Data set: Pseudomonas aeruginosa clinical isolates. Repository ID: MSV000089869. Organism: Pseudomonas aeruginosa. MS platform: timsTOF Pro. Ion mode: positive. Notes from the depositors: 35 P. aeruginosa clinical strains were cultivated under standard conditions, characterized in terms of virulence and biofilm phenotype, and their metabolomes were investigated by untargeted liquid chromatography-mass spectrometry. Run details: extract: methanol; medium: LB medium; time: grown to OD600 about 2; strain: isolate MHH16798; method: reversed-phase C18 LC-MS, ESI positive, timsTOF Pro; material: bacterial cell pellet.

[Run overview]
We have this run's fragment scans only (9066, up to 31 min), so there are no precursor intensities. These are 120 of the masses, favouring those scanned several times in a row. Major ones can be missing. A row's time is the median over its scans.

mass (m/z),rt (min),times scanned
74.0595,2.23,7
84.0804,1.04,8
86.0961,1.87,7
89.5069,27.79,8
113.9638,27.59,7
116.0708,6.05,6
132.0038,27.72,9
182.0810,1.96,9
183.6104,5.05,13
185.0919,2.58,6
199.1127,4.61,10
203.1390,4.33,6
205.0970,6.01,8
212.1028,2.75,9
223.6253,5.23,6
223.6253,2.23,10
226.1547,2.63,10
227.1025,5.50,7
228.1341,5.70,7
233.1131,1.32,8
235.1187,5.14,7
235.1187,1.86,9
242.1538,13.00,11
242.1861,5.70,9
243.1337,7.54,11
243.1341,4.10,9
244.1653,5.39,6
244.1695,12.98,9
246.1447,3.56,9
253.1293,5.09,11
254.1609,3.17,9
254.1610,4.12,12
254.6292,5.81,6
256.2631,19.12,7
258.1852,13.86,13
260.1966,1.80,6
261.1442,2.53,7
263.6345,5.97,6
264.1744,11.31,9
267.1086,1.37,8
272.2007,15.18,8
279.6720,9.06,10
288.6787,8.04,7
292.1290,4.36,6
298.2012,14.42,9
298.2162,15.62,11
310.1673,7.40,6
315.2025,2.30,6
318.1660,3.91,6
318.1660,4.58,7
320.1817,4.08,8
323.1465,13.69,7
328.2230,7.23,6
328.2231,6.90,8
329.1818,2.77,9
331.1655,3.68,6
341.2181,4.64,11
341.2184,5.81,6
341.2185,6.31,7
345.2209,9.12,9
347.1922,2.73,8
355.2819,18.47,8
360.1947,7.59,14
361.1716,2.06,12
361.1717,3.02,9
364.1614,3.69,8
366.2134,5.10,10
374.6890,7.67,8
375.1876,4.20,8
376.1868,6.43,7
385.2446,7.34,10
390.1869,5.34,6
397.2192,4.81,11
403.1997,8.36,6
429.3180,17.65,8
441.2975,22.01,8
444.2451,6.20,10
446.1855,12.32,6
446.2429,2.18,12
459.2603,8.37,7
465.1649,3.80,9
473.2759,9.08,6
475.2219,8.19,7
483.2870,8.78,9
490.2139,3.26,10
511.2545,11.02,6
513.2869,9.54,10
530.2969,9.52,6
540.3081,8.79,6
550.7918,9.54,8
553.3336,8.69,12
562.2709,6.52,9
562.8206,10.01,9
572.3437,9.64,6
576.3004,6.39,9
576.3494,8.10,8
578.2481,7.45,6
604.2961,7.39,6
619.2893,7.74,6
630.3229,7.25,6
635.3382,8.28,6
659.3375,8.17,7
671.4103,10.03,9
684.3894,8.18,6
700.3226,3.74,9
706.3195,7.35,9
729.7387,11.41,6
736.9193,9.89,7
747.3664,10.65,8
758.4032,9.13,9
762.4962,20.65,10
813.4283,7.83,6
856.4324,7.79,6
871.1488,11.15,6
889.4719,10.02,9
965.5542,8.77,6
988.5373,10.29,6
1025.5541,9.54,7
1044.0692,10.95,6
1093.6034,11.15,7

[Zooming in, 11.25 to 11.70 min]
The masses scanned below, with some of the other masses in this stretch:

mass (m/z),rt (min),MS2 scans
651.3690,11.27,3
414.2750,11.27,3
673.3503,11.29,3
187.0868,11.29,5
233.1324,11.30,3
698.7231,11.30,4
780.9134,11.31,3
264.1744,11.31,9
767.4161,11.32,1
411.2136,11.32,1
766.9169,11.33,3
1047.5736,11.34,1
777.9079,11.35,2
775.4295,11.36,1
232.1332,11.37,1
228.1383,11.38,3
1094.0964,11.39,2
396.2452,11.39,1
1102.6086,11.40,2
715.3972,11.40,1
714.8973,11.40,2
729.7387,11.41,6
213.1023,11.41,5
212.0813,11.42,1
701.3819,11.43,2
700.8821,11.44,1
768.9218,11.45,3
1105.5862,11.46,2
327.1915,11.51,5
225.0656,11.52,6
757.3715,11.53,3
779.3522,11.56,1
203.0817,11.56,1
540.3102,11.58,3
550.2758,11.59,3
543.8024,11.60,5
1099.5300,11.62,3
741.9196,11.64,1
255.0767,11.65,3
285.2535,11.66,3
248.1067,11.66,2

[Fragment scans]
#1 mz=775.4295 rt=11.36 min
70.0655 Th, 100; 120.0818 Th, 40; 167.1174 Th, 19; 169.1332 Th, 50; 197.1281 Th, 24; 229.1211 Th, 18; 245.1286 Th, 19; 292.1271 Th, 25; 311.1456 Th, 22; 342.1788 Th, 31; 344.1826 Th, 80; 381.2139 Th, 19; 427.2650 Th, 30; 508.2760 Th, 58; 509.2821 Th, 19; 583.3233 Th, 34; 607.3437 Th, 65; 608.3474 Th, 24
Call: Fragments with one fitting formula: 169.1332 C9H17N2O+, 70.0655 C4H8N+. Often a marker: 70.0655 (proline immonium); isomers are possible.

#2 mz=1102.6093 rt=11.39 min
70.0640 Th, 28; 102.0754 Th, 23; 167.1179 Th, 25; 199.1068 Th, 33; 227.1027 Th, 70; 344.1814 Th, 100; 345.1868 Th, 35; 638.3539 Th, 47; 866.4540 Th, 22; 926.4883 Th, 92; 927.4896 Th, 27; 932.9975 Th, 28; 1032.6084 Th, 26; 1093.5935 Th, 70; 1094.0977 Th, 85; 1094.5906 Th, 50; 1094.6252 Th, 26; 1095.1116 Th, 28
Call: Fragments with one fitting formula: 167.1179 C9H15N2O+.

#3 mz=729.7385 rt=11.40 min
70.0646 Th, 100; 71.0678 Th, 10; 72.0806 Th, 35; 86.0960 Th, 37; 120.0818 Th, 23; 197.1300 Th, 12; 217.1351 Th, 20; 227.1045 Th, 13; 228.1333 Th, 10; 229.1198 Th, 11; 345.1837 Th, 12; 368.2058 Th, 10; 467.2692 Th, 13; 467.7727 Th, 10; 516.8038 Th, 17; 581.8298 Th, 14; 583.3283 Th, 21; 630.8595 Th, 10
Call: Fragments with one fitting formula: 86.0960 C5H12N+, 72.0806 C4H10N+, 70.0646 C4H8N+. Often a marker: 86.0960 (leucine or isoleucine immonium), 70.0646 (proline immonium); isomers are possible.

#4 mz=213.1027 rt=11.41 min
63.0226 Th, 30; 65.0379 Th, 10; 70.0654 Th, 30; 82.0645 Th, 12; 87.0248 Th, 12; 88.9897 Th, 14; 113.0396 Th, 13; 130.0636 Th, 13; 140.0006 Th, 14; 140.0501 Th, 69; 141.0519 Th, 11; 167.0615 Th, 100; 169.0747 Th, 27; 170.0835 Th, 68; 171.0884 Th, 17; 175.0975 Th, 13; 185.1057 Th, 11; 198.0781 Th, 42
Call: Ion formula probably C13H13N2O+.
Annotated peaks: 63.0226 C5H3+ | 65.0379 C5H5+ | 70.0654 C4H8N+ | 82.0645 C5H8N+ | 140.0501 C10H6N+ loss of C3H7NO | 170.0835 C11H10N2+• | 198.0781 C12H10N2O+•
Ranked candidates for C13H12N2O [M+H]+: Harmine, COc1ccc2c(c1)[nH]c1c(C)nccc12 0.26 | 6-Methoxyharman, COc1ccc2[nH]c3c(C)nccc3c2c1 0.10 | something else 0.64

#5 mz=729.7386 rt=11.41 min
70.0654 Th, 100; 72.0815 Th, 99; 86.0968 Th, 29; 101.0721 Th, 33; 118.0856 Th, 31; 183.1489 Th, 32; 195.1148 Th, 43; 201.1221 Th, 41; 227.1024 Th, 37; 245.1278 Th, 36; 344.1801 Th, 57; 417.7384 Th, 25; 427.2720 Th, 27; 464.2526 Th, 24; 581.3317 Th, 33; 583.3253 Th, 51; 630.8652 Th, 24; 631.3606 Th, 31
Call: Fragments with one fitting formula: 86.0968 C5H12N+, 70.0654 C4H8N+. Often a marker: 86.0968 (leucine or isoleucine immonium), 70.0654 (proline immonium); isomers are possible.

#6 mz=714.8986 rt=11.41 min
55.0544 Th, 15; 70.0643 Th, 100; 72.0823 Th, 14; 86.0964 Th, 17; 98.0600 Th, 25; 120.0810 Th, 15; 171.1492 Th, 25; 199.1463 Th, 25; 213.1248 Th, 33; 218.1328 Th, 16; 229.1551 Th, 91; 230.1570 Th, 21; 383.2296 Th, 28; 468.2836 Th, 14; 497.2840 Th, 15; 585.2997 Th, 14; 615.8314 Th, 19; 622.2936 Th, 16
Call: Fragments with one fitting formula: 171.1492 C9H19N2O+, 120.0810 C8H10N+, 98.0600 C5H8NO+, 86.0964 C5H12N+, 55.0544 C4H7+. Often a marker: 120.0810 (phenylalanine immonium), 86.0964 (leucine or isoleucine immonium); isomers are possible.

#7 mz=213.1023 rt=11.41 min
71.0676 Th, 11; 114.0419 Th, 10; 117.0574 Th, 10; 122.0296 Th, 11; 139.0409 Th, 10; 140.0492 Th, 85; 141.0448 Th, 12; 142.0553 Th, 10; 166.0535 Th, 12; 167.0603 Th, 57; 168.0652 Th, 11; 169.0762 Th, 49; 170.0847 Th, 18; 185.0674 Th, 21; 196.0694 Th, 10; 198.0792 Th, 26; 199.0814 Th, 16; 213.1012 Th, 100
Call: [M+H]+ of C13H12N2O; best candidate, uncertain: Harmine, COc1ccc2c(c1)[nH]c1c(C)nccc12.
Annotated peaks: 117.0574 C8H7N+• | 140.0492 C10H6N+ loss of C3H7NO | 141.0448 C9H5N2+ loss of C4H8O | 166.0535 C11H6N2+• | 167.0603 C11H7N2+ loss of C2H6O | 169.0762 C11H9N2+ loss of C2H4O | 170.0847 C11H10N2+• | 198.0792 C12H10N2O+• | 213.1012 precursor
Ranked candidates for C13H12N2O [M+H]+: Harmine, COc1ccc2c(c1)[nH]c1c(C)nccc12 0.57 | 6-Methoxyharman, COc1ccc2[nH]c3c(C)nccc3c2c1 0.12 | 4-Methoxy-1-methyl-9h-pyrido[3,4-b]indole, COc1cnc(C)c2[nH]c3ccccc3c12 0.07 | 7-methoxy-4-methyl-9H-pyrido[3,4-b]indole, COc1ccc2c(c1)[nH]c1cncc(C)c12 0.04 | something else 0.20

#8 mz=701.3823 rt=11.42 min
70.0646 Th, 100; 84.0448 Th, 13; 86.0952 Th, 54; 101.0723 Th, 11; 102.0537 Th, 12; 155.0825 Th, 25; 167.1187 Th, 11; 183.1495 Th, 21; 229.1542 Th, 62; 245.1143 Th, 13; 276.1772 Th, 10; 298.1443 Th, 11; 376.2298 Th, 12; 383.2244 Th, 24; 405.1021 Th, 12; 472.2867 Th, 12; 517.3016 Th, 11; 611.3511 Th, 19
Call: Fragments with one fitting formula: 84.0448 C4H6NO+, 70.0646 C4H8N+. Often a marker: 70.0646 (proline immonium); isomers are possible.

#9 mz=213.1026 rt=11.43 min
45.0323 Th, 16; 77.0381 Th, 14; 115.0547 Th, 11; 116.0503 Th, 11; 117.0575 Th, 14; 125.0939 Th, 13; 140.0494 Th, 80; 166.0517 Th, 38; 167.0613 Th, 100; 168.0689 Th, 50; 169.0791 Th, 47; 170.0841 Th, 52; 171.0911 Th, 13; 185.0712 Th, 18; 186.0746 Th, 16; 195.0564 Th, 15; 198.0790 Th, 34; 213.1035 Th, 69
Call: [M+H]+ of C13H12N2O; best candidate, uncertain: Harmine, COc1ccc2c(c1)[nH]c1c(C)nccc12. Class: Harmala alkaloids.
Annotated peaks: 77.0381 C6H5+ | 115.0547 C9H7+ loss of C4H6N2O | 116.0503 C8H6N+ loss of C5H7NO | 117.0575 C8H7N+• | 140.0494 C10H6N+ loss of C3H7NO | 166.0517 C11H6N2+• | 167.0613 C11H7N2+ loss of C2H6O | 168.0689 C11H8N2+• | 170.0841 C11H10N2+• | 171.0911 C11H11N2+ loss of C2H2O | 185.0712 C11H9N2O+ loss of C2H4 | 198.0790 C12H10N2O+• | 213.1035 precursor
Ranked candidates for C13H12N2O [M+H]+: Harmine, COc1ccc2c(c1)[nH]c1c(C)nccc12 0.57 | 6-Methoxyharman, COc1ccc2[nH]c3c(C)nccc3c2c1 0.12 | 4-Methoxy-1-methyl-9h-pyrido[3,4-b]indole, COc1cnc(C)c2[nH]c3ccccc3c12 0.07 | 7-methoxy-4-methyl-9H-pyrido[3,4-b]indole, COc1ccc2c(c1)[nH]c1cncc(C)c12 0.04 | something else 0.20

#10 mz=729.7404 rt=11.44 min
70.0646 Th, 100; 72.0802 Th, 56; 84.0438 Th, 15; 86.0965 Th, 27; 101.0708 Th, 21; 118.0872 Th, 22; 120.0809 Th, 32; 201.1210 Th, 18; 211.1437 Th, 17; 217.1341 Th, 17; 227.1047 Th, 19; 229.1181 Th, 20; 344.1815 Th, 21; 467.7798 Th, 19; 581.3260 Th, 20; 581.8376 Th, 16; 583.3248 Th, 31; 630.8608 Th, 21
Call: Fragments with one fitting formula: 120.0809 C8H10N+, 101.0708 C4H9N2O+, 86.0965 C5H12N+, 84.0438 C4H6NO+, 72.0802 C4H10N+, 70.0646 C4H8N+. Often a marker: 120.0809 (phenylalanine immonium), 86.0965 (leucine or isoleucine immonium), 84.0438 (glutamate or glutamine fragment); isomers are possible.

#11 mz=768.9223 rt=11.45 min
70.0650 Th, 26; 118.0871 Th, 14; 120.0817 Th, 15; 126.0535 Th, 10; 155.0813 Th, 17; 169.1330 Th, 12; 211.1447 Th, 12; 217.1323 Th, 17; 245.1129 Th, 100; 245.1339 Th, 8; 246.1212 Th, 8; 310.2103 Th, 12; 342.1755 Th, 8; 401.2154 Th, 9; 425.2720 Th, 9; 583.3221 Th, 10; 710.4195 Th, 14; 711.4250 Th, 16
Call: Fragments with one fitting formula: 155.0813 C7H11N2O2+, 70.0650 C4H8N+. Often a marker: 70.0650 (proline immonium); isomers are possible.

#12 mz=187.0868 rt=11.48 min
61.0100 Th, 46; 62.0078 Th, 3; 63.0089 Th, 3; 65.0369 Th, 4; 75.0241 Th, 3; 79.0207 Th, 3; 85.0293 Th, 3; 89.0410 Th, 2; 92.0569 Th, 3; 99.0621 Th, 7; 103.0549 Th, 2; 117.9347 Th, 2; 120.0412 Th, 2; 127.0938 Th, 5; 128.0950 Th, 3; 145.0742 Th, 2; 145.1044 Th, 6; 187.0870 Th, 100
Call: Ion formula probably C11H11N2O+.

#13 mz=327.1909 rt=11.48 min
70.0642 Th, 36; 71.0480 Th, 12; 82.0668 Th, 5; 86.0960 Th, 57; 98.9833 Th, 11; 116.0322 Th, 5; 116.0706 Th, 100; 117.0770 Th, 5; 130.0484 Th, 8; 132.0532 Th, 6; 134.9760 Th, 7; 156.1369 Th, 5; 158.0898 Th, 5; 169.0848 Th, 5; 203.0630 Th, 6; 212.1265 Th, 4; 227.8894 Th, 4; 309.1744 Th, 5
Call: C16H27N2O5+; most likely C16H26N2O5 as [M+H]+. No structure assigned. Class: Carboxylic acids and derivatives. A better scan would help confirm this.
Annotated peaks: 70.0642 C4H8N+ | 86.0960 C5H12N+ | 116.0706 C5H10NO2+

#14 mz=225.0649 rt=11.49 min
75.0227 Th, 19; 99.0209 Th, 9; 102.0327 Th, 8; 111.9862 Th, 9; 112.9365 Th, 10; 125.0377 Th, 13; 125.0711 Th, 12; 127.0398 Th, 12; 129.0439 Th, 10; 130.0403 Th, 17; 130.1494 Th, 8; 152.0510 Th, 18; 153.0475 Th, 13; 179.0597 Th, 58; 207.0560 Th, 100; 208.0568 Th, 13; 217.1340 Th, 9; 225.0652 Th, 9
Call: [M+H]+ of C13H8N2O2; a weak lead is phenazine-1-carboxylic acid, O=C(O)c1cccc2nc3ccccc3nc12 or something close to it.
Annotated peaks: 129.0439 C8H5N2+ loss of C5H4O2 | 179.0597 C12H7N2+ loss of CH2O2 | 207.0560 C13H7N2O+ loss of H2O | 225.0652 precursor
Ranked candidates for C13H8N2O2 [M+H]+: phenazine-1-carboxylic acid, O=C(O)c1cccc2nc3ccccc3nc12 0.39 | something else 0.61

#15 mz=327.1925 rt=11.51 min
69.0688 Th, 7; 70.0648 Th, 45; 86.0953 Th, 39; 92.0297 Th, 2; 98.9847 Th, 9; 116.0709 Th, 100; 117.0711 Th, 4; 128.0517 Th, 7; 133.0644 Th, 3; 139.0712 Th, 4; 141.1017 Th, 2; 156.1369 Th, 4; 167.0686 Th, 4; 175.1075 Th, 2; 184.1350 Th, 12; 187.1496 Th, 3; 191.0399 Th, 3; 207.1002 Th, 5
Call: C16H27N2O5+; most likely C16H26N2O5 as [M+H]+. No structure assigned. Class: Carboxylic acids and derivatives. A better scan would help confirm this.
Annotated peaks: 70.0648 C4H8N+ | 116.0709 C5H10NO2+ | 139.0712 C3H11N2O4+

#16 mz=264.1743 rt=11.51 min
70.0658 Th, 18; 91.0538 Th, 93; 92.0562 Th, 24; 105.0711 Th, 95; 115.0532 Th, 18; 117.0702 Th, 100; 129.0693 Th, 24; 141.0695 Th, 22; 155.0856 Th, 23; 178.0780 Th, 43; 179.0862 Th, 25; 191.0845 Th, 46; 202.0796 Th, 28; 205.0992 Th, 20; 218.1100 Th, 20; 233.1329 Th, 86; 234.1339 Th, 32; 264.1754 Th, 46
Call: Likely Nortriptyline, CNCCC=C1c2ccccc2CCc2ccccc21 (C19H21N, [M+H]+). Class: Dibenzocycloheptenes.
Annotated peaks: 70.0658 C4H8N+ | 91.0538 C7H7+ benzyl/tropylium | 117.0702 C9H9+ | 129.0693 C10H9+ | 141.0695 C11H9+ | 155.0856 C12H11+ | 178.0780 C14H10+• | 179.0862 C14H11+ loss of C5H11N | 218.1100 C17H14+• | 233.1329 C18H17+ loss of CH5N | 264.1754 precursor
Ranked candidates for C19H21N [M+H]+: Nortriptyline, CNCCC=C1c2ccccc2CCc2ccccc21 0.71 | something else 0.29

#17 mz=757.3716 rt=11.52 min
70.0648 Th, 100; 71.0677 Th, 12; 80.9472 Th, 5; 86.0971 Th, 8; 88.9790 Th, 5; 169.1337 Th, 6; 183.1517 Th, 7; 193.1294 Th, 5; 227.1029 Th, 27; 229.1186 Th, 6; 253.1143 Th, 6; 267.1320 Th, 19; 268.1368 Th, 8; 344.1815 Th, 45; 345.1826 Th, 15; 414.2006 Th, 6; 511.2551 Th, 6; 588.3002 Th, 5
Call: Fragments with one fitting formula: 169.1337 C9H17N2O+, 70.0648 C4H8N+. Often a marker: 70.0648 (proline immonium); isomers are possible.

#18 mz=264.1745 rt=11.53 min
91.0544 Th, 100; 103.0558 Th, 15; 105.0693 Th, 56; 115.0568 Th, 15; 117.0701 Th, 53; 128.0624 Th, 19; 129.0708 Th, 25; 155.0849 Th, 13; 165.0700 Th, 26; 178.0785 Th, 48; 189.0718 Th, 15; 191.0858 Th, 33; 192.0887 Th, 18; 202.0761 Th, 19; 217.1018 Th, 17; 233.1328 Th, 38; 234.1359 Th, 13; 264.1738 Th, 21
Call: Ion formula C19H22N+; adduct and structure open. Class: Dibenzocycloheptenes. A better scan would help confirm this.
Annotated peaks: 91.0544 C7H7+ | 105.0693 C8H9+ | 117.0701 C9H9+ | 128.0624 C10H8+• | 129.0708 C10H9+ | 155.0849 C12H11+ | 165.0700 C13H9+ loss of C6H13N | 178.0785 C14H10+• | 191.0858 C15H11+ loss of C4H11N | 233.1328 C18H17+ loss of CH5N | 264.1738 precursor

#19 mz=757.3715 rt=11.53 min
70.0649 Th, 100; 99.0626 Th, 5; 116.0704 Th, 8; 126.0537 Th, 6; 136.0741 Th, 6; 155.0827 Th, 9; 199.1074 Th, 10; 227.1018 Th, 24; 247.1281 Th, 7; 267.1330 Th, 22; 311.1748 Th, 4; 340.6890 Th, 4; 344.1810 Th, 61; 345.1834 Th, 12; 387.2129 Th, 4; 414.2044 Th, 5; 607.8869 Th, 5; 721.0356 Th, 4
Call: Fragments with one fitting formula: 116.0704 C5H10NO2+, 70.0649 C4H8N+. Often a marker: 70.0649 (proline immonium); isomers are possible.

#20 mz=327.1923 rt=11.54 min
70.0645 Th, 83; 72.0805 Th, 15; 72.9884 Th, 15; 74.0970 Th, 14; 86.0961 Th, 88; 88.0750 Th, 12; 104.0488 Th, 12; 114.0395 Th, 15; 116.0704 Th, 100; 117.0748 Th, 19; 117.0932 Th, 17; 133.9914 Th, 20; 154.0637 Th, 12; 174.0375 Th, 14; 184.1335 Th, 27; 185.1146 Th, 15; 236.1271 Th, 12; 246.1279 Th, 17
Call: C16H27N2O5+; most likely C16H26N2O5 as [M+H]+. No structure assigned. A better scan would help confirm this.
Annotated peaks: 70.0645 C4H8N+ | 72.0805 C4H10N+ | 74.0970 C4H12N+ | 86.0961 C5H12N+ | 88.0750 C4H10NO+ | 104.0488 C7H6N+ | 116.0704 C5H10NO2+ | 184.1335 C10H18NO2+

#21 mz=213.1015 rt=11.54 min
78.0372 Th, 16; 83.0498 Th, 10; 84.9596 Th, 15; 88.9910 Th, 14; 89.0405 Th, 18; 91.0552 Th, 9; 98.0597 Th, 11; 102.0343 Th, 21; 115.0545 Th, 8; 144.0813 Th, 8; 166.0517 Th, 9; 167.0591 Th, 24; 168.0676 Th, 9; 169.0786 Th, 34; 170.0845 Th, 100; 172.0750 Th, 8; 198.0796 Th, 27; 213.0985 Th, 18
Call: C13H13N2O+; most likely C13H12N2O as [M+H]+. No structure assigned. A better scan would help confirm this.
Annotated peaks: 83.0498 C5H7O+ | 91.0552 C7H7+ | 98.0597 C5H8NO+ | 102.0343 C7H4N+ | 115.0545 C9H7+ loss of C4H6N2O | 144.0813 C10H10N+ loss of C3H3NO | 170.0845 C11H10N2+• | 172.0750 C11H10NO+ loss of C2H3N | 198.0796 C12H10N2O+•
Ranked candidates for C13H12N2O [M+H]+: Harmine, COc1ccc2c(c1)[nH]c1c(C)nccc12 0.29 | 6-Methoxyharman, COc1ccc2[nH]c3c(C)nccc3c2c1 0.05 | something else 0.66

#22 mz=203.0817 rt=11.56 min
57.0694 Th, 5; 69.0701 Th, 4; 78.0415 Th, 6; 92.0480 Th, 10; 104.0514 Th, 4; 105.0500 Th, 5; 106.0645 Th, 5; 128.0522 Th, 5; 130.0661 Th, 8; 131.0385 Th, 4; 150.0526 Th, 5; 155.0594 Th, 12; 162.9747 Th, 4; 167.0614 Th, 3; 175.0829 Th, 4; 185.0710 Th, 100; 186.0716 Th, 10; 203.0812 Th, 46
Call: Likely Vasicinone, O=c1c2ccccc2nc2n1CCC2O (C11H10N2O2, [M+H]+). Class: Diazanaphthalenes. A better scan would help confirm this.
Annotated peaks: 106.0645 C7H8N+ loss of C4H3NO2 | 130.0661 C9H8N+ loss of C2H3NO2 | 155.0594 C10H7N2+ loss of CH4O2 | 185.0710 C11H9N2O+ loss of H2O | 203.0812 precursor
Ranked candidates for C11H10N2O2 [M+H]+: Vasicinone, O=c1c2ccccc2nc2n1CCC2O 0.82 | something else 0.18

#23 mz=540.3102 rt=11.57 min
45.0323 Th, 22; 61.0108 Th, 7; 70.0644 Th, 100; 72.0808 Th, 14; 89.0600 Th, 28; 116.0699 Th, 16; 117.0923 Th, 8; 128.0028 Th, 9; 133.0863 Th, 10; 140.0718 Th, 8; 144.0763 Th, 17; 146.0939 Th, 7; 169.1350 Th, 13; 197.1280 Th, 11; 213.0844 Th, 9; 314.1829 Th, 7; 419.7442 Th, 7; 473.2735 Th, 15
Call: Fragments with one fitting formula: 144.0763 C5H10N3O2+, 133.0863 C6H13O3+, 89.0600 C4H9O2+, 72.0808 C4H10N+. Often a marker: 89.0600 (polyethylene glycol unit); isomers are possible.

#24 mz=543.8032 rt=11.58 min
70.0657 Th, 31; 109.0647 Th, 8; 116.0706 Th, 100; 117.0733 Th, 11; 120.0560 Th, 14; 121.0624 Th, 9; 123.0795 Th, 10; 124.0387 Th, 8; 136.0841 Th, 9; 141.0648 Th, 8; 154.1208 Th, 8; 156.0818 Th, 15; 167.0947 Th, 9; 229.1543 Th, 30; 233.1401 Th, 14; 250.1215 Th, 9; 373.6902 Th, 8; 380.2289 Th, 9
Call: Fragments with one fitting formula: 120.0560 C6H6N3+, 116.0706 C5H10NO2+, 109.0647 C7H9O+, 70.0657 C4H8N+. Often a marker: 70.0657 (proline immonium); isomers are possible.

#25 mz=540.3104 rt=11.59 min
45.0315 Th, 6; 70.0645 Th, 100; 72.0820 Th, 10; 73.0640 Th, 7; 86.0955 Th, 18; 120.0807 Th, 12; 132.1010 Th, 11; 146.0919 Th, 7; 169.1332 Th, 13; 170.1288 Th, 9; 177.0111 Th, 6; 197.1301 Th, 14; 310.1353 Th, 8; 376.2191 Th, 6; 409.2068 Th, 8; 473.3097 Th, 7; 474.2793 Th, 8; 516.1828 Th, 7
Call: Fragments with one fitting formula: 170.1288 C8H16N3O+, 169.1332 C9H17N2O+, 146.0919 C5H12N3O2+, 120.0807 C8H10N+.

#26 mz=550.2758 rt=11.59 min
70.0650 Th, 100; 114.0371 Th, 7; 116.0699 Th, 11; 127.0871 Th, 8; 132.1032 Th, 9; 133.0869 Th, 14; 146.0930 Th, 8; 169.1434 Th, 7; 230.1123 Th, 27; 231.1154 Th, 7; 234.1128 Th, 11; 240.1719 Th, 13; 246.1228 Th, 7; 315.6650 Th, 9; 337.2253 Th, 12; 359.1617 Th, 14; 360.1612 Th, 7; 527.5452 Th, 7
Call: Fragments with one fitting formula: 127.0871 C6H11N2O+, 70.0650 C4H8N+. Often a marker: 70.0650 (proline immonium); isomers are possible.

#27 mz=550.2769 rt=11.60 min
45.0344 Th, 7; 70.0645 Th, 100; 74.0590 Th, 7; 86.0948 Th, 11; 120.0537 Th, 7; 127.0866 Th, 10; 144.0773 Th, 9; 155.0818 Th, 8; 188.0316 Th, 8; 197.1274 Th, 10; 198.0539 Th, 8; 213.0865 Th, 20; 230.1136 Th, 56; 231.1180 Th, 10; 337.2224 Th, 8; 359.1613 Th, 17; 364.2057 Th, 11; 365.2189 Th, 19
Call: Fragments with one fitting formula: 155.0818 C7H11N2O2+, 127.0866 C6H11N2O+.

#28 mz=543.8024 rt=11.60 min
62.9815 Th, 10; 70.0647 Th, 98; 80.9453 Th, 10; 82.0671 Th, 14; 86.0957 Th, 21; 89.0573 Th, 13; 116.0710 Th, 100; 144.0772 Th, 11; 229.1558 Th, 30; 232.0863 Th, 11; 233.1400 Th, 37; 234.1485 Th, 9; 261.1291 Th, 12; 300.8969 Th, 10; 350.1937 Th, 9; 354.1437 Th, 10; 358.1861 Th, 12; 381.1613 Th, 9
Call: Fragments with one fitting formula: 144.0772 C5H10N3O2+, 116.0710 C5H10NO2+, 70.0647 C4H8N+. Often a marker: 70.0647 (proline immonium); isomers are possible.

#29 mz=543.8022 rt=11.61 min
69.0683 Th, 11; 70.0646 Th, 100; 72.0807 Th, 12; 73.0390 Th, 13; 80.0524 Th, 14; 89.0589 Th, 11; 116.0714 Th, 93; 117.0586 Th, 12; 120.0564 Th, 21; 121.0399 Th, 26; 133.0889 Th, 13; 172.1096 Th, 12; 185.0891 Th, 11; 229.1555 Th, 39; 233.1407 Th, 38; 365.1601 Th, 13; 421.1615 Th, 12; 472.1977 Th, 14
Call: Fragments with one fitting formula: 72.0807 C4H10N+, 70.0646 C4H8N+. Often a marker: 70.0646 (proline immonium); isomers are possible.

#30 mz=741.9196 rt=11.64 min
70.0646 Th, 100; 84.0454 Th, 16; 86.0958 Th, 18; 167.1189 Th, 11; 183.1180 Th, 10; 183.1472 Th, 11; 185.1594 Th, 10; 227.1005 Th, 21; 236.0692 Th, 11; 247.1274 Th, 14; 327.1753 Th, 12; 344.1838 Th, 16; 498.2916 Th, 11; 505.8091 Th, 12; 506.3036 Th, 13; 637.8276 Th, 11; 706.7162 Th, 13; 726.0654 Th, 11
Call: Fragments with one fitting formula: 70.0646 C4H8N+. Often a marker: 70.0646 (proline immonium); isomers are possible.

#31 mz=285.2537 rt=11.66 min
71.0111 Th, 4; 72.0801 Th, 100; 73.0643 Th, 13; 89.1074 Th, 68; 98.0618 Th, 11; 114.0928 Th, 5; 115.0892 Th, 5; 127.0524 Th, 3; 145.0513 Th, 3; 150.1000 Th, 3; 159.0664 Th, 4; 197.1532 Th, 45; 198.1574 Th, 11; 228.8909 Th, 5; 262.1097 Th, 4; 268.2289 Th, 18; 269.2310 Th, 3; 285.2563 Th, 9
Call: C16H33N2O2+; most likely C16H32N2O2 as [M+H]+. No structure assigned. A better scan would help confirm this.
Annotated peaks: 72.0801 C4H10N+ | 73.0643 C4H9O+ | 89.1074 C4H13N2+ | 197.1532 C12H21O2+ loss of C4H12N2 | 285.2563 precursor
Ranked candidates for C16H32N2O2 [M+H]+: CCCCCC(=O)CCCCCC(=O)NCCCCN (in silico) 0.10 | CCCCCCCCCC(=O)CC(=O)NCCCCN (in silico) 0.03 | something else 0.87

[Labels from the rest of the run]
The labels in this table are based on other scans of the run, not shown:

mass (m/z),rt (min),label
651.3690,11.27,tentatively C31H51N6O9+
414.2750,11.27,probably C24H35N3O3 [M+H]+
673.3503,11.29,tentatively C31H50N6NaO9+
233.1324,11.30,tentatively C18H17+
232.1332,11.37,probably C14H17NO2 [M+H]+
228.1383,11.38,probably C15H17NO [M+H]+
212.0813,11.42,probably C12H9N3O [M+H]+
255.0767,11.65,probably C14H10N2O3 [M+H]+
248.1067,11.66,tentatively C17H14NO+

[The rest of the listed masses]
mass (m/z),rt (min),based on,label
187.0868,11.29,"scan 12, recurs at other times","tentatively C11H11N2O+ (perhaps background, or a peak's tail)"
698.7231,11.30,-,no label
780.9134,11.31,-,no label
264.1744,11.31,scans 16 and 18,"likely Nortriptyline, C19H21N [M+H]+"
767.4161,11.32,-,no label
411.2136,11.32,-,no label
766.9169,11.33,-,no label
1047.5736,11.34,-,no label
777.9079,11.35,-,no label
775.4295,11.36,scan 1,no label
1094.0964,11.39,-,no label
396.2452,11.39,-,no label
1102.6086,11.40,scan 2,no label
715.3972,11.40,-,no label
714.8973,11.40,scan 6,no label
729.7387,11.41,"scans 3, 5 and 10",no label
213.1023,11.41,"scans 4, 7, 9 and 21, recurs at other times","tentatively Harmine, C13H12N2O [M+H]+ (perhaps background, or a peak's tail)"
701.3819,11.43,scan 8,no label
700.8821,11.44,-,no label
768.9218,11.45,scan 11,no label
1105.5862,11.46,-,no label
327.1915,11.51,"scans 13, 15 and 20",probably C16H26N2O5 [M+H]+
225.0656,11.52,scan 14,"tentatively phenazine-1-carboxylic acid or an isomer, C13H8N2O2 [M+H]+"
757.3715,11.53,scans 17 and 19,no label
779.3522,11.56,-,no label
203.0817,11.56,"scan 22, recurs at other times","likely Vasicinone, C11H10N2O2 [M+H]+ (perhaps background, or a peak's tail)"
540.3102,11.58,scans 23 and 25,no label
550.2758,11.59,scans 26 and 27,no label
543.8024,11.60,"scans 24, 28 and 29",no label
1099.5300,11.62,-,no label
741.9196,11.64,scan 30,no label
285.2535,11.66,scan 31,probably C16H32N2O2 [M+H]+